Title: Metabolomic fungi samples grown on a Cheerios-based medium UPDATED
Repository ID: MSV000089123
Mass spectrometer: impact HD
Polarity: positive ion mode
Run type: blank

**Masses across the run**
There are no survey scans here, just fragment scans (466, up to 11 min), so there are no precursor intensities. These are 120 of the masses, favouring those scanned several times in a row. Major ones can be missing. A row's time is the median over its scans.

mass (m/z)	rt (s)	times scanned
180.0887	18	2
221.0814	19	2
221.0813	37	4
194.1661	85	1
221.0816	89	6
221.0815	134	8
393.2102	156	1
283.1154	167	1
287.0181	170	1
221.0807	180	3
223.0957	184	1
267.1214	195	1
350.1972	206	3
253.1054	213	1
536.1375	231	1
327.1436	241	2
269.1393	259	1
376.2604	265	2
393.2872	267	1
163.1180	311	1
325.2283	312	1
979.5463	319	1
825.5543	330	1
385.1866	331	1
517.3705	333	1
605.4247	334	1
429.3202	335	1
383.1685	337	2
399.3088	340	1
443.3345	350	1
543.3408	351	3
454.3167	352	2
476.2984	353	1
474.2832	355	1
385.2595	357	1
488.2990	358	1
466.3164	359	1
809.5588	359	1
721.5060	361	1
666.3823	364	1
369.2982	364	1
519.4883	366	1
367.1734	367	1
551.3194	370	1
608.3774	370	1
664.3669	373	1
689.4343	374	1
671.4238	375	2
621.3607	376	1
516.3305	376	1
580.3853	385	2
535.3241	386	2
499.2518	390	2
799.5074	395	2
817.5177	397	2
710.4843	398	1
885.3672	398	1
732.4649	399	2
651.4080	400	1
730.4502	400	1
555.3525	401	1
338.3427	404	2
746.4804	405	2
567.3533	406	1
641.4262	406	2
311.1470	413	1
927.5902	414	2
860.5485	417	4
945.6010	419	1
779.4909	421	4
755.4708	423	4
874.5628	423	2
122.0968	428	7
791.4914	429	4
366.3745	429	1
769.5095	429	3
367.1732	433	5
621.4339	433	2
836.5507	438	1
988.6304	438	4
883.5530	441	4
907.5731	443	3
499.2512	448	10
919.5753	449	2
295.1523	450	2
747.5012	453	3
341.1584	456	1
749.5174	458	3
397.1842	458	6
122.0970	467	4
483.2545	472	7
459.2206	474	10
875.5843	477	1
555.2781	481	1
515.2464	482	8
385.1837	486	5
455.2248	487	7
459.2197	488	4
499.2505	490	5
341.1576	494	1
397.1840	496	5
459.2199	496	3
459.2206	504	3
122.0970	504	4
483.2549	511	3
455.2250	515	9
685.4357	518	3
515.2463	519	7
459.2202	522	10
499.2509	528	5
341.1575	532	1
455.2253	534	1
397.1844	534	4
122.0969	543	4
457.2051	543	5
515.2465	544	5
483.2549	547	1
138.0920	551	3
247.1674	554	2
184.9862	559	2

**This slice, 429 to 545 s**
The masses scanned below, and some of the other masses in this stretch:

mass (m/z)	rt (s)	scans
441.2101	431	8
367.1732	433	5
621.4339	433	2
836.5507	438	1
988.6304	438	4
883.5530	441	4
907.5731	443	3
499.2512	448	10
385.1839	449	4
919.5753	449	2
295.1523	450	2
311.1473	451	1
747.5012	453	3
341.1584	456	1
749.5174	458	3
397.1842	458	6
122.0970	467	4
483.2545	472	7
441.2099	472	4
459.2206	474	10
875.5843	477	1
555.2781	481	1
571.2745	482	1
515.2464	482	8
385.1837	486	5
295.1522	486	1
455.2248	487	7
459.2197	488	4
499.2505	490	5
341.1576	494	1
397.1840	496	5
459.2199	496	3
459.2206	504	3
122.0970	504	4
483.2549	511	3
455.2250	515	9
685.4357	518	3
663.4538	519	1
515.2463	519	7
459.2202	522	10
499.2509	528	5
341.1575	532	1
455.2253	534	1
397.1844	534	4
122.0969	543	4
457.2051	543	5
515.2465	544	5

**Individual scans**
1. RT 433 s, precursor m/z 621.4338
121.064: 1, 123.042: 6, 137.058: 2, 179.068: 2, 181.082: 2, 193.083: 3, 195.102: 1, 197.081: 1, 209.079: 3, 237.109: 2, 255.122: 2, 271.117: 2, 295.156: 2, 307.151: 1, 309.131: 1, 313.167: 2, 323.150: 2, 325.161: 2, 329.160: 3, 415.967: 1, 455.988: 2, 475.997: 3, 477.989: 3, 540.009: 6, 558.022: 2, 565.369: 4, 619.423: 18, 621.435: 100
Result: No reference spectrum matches. Formula: undetermined. Precursor loses C4H8 to 565.369.

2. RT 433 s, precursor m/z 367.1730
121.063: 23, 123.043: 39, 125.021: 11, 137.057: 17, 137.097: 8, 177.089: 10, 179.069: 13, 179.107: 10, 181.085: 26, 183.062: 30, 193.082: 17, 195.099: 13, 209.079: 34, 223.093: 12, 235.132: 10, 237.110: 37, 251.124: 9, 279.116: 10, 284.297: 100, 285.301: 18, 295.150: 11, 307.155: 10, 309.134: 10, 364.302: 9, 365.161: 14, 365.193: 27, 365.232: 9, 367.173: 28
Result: Tentative composition C17H28NaO7+. The call may need more than this one scan. Confidence 0.69.
Assigned peaks:
  367.173 C17H28NaO7+ (precursor)
  307.155 C17H23O5+
  295.150 C14H24NaO5+ loss of C3H4O2
  251.124 C12H20NaO4+
  223.093 C10H16NaO4+
  193.082 C9H14NaO3+
  183.062 C7H12NaO4+
  179.107 C11H15O2+
  125.021 C4H6NaO3+
  121.063 C6H10NaO+

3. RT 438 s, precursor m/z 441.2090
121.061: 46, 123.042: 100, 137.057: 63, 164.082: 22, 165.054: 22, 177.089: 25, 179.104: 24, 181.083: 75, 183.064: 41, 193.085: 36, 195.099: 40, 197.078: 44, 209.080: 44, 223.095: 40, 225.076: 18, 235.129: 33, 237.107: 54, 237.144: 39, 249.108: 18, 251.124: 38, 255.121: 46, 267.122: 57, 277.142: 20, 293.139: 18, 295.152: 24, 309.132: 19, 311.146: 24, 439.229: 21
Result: C20H34NaO9+; most likely C20H34O9 as [M+Na]+. No structure assigned. A better scan would help confirm this. Confidence 0.80.
Assigned peaks:
  309.132 C14H22NaO6+
  295.152 C14H24NaO5+
  277.142 C14H22NaO4+
  267.122 C14H19O5+
  251.124 C12H20NaO4+
  249.108 C12H18NaO4+
  237.144 C12H22NaO3+
  235.129 C12H20NaO3+
  225.076 C11H13O5+
  193.085 C11H13O3+
  179.104 C9H16NaO2+
  177.089 C9H14NaO2+
  165.054 C9H9O3+
  164.082 C10H12O2+•
  121.061 C6H10NaO+

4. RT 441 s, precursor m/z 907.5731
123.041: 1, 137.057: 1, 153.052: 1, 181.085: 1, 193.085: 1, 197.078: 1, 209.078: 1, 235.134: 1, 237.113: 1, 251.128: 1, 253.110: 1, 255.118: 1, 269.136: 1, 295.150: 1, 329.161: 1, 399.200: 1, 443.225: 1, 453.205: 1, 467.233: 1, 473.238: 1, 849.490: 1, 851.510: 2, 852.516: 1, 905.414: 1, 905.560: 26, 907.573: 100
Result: Tentative composition C48H84NaO14+. A better scan would help confirm this.

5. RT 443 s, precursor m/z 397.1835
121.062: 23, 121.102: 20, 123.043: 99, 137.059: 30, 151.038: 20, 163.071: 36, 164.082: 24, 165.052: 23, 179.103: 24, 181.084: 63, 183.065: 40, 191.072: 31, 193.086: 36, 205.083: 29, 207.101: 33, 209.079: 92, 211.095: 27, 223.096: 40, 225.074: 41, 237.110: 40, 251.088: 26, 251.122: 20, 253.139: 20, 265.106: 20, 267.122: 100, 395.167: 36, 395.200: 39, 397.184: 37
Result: C18H30NaO8+; most likely C18H30O8 as [M+Na]+. No structure assigned. A better scan would help confirm this. Confidence 0.84.
Assigned peaks:
  397.184 C18H30NaO8+ (precursor)
  265.106 C12H18NaO5+
  253.139 C12H22NaO4+
  251.088 C11H16NaO5+
  223.096 C12H15O4+
  207.101 C12H15O3+
  205.083 C10H14NaO3+
  193.086 C11H13O3+
  183.065 C9H11O4+
  179.103 C9H16NaO2+
  165.052 C7H10NaO3+
  164.082 C10H12O2+•
  151.038 C8H7O3+
  121.102 C9H13+
  121.062 C6H10NaO+

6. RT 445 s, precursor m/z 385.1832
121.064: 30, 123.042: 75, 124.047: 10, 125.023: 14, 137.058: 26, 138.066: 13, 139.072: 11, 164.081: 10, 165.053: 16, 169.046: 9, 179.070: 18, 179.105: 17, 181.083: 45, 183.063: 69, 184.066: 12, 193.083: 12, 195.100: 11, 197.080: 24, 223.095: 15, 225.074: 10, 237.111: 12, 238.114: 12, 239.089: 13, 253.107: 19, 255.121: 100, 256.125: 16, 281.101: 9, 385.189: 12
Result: Tentative composition C17H30NaO8+. Confidence 0.60.
Assigned peaks:
  239.089 C10H16NaO5+
  225.074 C9H14NaO5+
  223.095 C10H16NaO4+
  193.083 C9H14NaO3+
  179.070 C10H11O3+
  169.046 C6H10NaO4+
  165.053 C9H9O3+
  139.072 C6H12NaO2+
  138.066 C8H10O2+•
  125.023 C6H5O3+
  121.064 C8H9O+

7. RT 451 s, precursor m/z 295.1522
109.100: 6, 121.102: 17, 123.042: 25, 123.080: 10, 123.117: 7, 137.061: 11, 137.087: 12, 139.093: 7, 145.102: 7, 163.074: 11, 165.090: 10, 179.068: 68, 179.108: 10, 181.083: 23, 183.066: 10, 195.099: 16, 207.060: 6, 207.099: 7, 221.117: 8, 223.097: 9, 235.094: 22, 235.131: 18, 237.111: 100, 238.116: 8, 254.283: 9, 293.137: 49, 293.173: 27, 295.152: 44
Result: Tentative composition C14H24NaO5+.

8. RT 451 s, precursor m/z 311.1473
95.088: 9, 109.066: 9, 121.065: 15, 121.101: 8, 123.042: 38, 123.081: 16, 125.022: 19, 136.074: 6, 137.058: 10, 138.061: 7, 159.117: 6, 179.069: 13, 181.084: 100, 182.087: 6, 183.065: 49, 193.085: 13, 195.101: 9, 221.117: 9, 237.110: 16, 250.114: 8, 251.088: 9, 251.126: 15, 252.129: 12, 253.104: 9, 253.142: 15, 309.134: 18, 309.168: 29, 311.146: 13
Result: Tentative composition C14H24NaO6+. The call may need more than this one scan. Confidence 0.60.
Assigned peaks:
  311.146 C14H24NaO6+ (precursor)
  253.104 C11H18NaO5+ loss of C3H6O
  251.088 C11H16NaO5+ loss of C3H8O
  221.117 C13H17O3+
  193.085 C11H13O3+
  183.065 C9H11O4+
  179.069 C8H12NaO3+
  159.117 C12H15+
  125.022 C6H5O3+
  121.101 C9H13+
  121.065 C8H9O+
  109.066 C7H9O+

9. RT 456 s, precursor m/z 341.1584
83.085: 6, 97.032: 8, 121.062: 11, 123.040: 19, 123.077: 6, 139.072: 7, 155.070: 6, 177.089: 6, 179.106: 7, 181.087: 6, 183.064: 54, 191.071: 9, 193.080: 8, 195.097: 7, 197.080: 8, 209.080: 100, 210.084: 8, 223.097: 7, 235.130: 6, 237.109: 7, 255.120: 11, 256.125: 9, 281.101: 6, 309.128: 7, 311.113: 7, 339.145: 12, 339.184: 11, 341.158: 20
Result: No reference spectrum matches. Formula: undetermined. By mass alone: 83.085 C6H11+.

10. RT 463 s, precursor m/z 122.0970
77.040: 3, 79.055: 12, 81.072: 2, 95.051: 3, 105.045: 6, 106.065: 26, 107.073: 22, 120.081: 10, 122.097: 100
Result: The ion is C8H12N+. Confidence 1.00.
Assigned peaks:
  122.097 C8H12N+ (precursor)
  107.073 C7H9N+•
  106.065 C7H8N+ loss of CH4
  79.055 C6H7+ loss of C2H5N

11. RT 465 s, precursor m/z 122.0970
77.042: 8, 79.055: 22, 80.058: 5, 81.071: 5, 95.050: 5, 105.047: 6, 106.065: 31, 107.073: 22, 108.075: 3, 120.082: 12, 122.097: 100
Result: C8H12N+; most likely C8H11N as [M+H]+. No structure assigned. Confidence 1.00. Class: Pyridines and derivatives.
Assigned peaks:
  122.097 C8H12N+ (precursor)
  107.073 C7H9N+•
  106.065 C7H8N+ loss of CH4
  79.055 C6H7+ loss of C2H5N
Ranked candidates for C8H11N [M+H]+:
  2,4,6-Trimethylpyridine, Cc1cc(C)nc(C)c1: 38%
  2,3,6-trimethylpyridine, Cc1ccc(C)c(C)n1: 4%
  not listed: 58%

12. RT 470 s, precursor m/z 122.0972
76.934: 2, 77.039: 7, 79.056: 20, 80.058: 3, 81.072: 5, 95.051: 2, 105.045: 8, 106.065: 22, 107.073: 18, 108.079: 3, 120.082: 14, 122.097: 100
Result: Tentative composition C8H12N+. A better scan would help confirm this.

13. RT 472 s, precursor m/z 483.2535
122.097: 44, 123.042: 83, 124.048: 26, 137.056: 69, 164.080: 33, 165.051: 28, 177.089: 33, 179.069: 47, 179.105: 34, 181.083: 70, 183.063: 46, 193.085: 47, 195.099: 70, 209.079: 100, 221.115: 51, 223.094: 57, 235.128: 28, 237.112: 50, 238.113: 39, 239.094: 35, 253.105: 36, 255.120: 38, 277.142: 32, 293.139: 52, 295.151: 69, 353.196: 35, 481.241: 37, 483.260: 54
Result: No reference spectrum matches. Formula: undetermined.

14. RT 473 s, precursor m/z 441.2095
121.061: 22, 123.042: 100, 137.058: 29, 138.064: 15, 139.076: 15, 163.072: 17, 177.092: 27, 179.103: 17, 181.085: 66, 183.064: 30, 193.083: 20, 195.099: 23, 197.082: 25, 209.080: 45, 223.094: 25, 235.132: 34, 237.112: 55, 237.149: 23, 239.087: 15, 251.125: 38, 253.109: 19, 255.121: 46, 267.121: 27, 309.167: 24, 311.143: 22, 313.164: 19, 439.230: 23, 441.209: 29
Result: C20H34NaO9+; most likely C20H34O9 as [M+Na]+. No structure assigned. A better scan would help confirm this. Confidence 0.75.
Assigned peaks:
  441.209 C20H34NaO9+ (precursor)
  313.164 C16H25O6+
  311.143 C14H24NaO6+
  309.167 C15H26NaO5+
  251.125 C12H20NaO4+
  239.087 C10H16NaO5+
  237.149 C14H21O3+
  223.094 C10H16NaO4+
  193.083 C9H14NaO3+
  183.064 C9H11O4+
  179.103 C9H16NaO2+
  177.092 C11H13O2+
  163.072 C8H12NaO2+
  139.076 C8H11O2+
  121.061 C6H10NaO+

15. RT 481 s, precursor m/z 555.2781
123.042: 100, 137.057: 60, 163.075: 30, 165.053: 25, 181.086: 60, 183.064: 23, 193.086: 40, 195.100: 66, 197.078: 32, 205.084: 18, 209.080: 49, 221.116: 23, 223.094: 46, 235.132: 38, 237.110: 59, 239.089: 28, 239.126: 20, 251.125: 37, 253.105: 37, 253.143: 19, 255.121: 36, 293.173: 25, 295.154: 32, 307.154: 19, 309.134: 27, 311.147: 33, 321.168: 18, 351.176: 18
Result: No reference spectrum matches. Candidate ion formulas, none certain: C26H44NaO11+ 0.14.

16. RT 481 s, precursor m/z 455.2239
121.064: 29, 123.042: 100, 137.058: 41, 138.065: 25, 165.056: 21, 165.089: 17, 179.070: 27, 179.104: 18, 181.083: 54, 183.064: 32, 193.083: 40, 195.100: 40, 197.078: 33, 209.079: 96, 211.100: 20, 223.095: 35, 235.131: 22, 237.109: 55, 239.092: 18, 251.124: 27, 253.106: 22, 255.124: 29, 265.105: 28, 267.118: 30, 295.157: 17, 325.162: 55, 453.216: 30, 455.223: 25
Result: C21H36NaO9+; most likely C21H36O9 as [M+Na]+. No structure assigned. A better scan would help confirm this. Confidence 0.71.
Assigned peaks:
  267.118 C12H20NaO5+
  265.105 C12H18NaO5+
  251.124 C12H20NaO4+
  239.092 C12H15O5+
  193.083 C9H14NaO3+
  179.104 C9H16NaO2+
  179.070 C10H11O3+
  165.089 C8H14NaO2+
  121.064 C8H9O+

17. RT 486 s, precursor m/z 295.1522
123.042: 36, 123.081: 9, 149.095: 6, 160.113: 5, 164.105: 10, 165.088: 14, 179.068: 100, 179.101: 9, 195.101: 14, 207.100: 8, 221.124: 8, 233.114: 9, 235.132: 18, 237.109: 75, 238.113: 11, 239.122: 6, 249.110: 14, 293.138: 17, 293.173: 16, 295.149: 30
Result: Tentative composition C14H24NaO5+. A better scan would help confirm this. Confidence 0.72.
Assigned peaks:
  295.149 C14H24NaO5+ (precursor)
  249.110 C12H18NaO4+ loss of C2H6O
  235.132 C14H19O3+
  233.114 C12H18NaO3+ loss of C2H6O2
  179.068 C8H12NaO3+
  165.088 C8H14NaO2+
  149.095 C10H13O+

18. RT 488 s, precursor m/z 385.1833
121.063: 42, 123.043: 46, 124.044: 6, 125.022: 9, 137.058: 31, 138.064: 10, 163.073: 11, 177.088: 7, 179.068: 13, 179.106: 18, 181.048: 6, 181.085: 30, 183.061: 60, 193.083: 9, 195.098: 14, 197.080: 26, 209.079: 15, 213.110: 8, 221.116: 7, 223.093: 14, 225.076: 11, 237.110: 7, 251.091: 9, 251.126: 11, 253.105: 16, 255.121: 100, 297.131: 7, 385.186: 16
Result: Tentative composition C17H30NaO8+. Confidence 0.60.
Assigned peaks:
  385.186 C17H30NaO8+ (precursor)
  253.105 C11H18NaO5+
  223.093 C10H16NaO4+
  193.083 C9H14NaO3+
  183.061 C7H12NaO4+
  179.106 C11H15O2+
  179.068 C8H12NaO3+
  177.088 C9H14NaO2+
  163.073 C8H12NaO2+
  125.022 C4H6NaO3+
  121.063 C6H10NaO+

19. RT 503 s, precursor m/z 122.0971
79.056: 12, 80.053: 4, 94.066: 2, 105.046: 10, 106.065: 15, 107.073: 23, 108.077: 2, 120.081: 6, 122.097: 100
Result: C8H12N+; most likely C8H11N as [M+H]+. No structure assigned. Confidence 0.99.
Assigned peaks:
  122.097 C8H12N+ (precursor)
  107.073 C7H9N+•
  106.065 C7H8N+ loss of CH4
  94.066 C6H8N+ loss of C2H4
Ranked candidates for C8H11N [M+H]+:
  2,4,6-Trimethylpyridine, Cc1cc(C)nc(C)c1: 38%
  2,3,6-trimethylpyridine, Cc1ccc(C)c(C)n1: 4%
  not listed: 58%

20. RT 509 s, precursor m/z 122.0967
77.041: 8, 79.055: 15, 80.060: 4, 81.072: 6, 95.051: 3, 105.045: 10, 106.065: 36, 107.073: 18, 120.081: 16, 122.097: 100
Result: C8H12N+; most likely C8H11N as [M+H]+. No structure assigned. Confidence 1.00.
Assigned peaks:
  122.097 C8H12N+ (precursor)
  107.073 C7H9N+•
  106.065 C7H8N+ loss of CH4
  79.055 C6H7+ loss of C2H5N
Ranked candidates for C8H11N [M+H]+:
  2,4,6-Trimethylpyridine, Cc1cc(C)nc(C)c1: 38%
  2,3,6-trimethylpyridine, Cc1ccc(C)c(C)n1: 4%
  not listed: 58%

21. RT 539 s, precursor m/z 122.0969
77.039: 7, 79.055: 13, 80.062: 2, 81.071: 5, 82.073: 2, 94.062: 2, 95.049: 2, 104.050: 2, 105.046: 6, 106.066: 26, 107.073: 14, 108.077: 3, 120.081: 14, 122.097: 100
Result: C8H12N+; most likely C8H11N as [M+H]+. No structure assigned. Confidence 1.00.
Assigned peaks:
  122.097 C8H12N+ (precursor)
  107.073 C7H9N+•
  106.066 C7H8N+ loss of CH4
  79.055 C6H7+ loss of C2H5N
  77.039 C6H5+ loss of C2H7N
Ranked candidates for C8H11N [M+H]+:
  2,4,6-Trimethylpyridine, Cc1cc(C)nc(C)c1: 38%
  2,3,6-trimethylpyridine, Cc1ccc(C)c(C)n1: 4%
  not listed: 58%

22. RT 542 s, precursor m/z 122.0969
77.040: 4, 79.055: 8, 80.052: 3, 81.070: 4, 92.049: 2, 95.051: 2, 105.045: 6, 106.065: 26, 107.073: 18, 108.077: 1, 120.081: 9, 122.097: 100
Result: C8H12N+; most likely C8H11N as [M+H]+. No structure assigned. Confidence 1.00.
Assigned peaks:
  122.097 C8H12N+ (precursor)
  107.073 C7H9N+•
  106.065 C7H8N+ loss of CH4
  92.049 C6H6N+ loss of C2H6
  81.070 C6H9+ loss of C2H3N
  79.055 C6H7+ loss of C2H5N
Ranked candidates for C8H11N [M+H]+:
  2,4,6-Trimethylpyridine, Cc1cc(C)nc(C)c1: 38%
  2,3,6-trimethylpyridine, Cc1ccc(C)c(C)n1: 4%
  not listed: 58%

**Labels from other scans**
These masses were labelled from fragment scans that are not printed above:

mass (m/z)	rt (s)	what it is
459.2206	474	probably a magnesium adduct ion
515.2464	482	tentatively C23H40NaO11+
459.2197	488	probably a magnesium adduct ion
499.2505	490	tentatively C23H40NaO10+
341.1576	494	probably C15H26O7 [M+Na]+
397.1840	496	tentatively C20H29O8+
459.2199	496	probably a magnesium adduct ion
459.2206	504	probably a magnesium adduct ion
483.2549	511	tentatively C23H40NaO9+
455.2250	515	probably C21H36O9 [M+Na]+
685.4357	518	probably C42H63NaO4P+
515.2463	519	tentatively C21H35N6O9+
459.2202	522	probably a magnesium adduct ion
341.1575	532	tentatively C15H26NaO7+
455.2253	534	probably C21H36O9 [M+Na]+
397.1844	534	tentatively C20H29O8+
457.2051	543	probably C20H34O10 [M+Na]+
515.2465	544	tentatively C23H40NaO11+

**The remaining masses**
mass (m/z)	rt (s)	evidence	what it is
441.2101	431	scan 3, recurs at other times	probably C20H34O9 [M+Na]+ (perhaps background, or a peak's tail)
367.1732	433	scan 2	tentatively C17H28NaO7+
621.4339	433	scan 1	unknown
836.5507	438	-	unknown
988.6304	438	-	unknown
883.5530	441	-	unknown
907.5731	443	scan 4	tentatively C48H84NaO14+
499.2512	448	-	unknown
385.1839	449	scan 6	tentatively C17H30NaO8+
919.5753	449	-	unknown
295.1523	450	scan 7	tentatively C14H24NaO5+
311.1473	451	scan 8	tentatively C14H24NaO6+
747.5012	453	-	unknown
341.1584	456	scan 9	unknown
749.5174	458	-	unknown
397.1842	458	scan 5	probably C18H30O8 [M+Na]+
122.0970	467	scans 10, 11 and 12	probably C8H11N [M+H]+
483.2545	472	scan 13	unknown
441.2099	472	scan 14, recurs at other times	probably C20H34O9 [M+Na]+ (perhaps background, or a peak's tail)
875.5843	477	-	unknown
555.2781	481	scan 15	unknown
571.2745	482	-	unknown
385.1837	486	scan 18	tentatively C17H30NaO8+
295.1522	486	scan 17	tentatively C14H24NaO5+
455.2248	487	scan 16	probably C21H36O9 [M+Na]+
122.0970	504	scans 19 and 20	probably C8H11N [M+H]+
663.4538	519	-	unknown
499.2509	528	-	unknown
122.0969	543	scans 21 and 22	probably C8H11N [M+H]+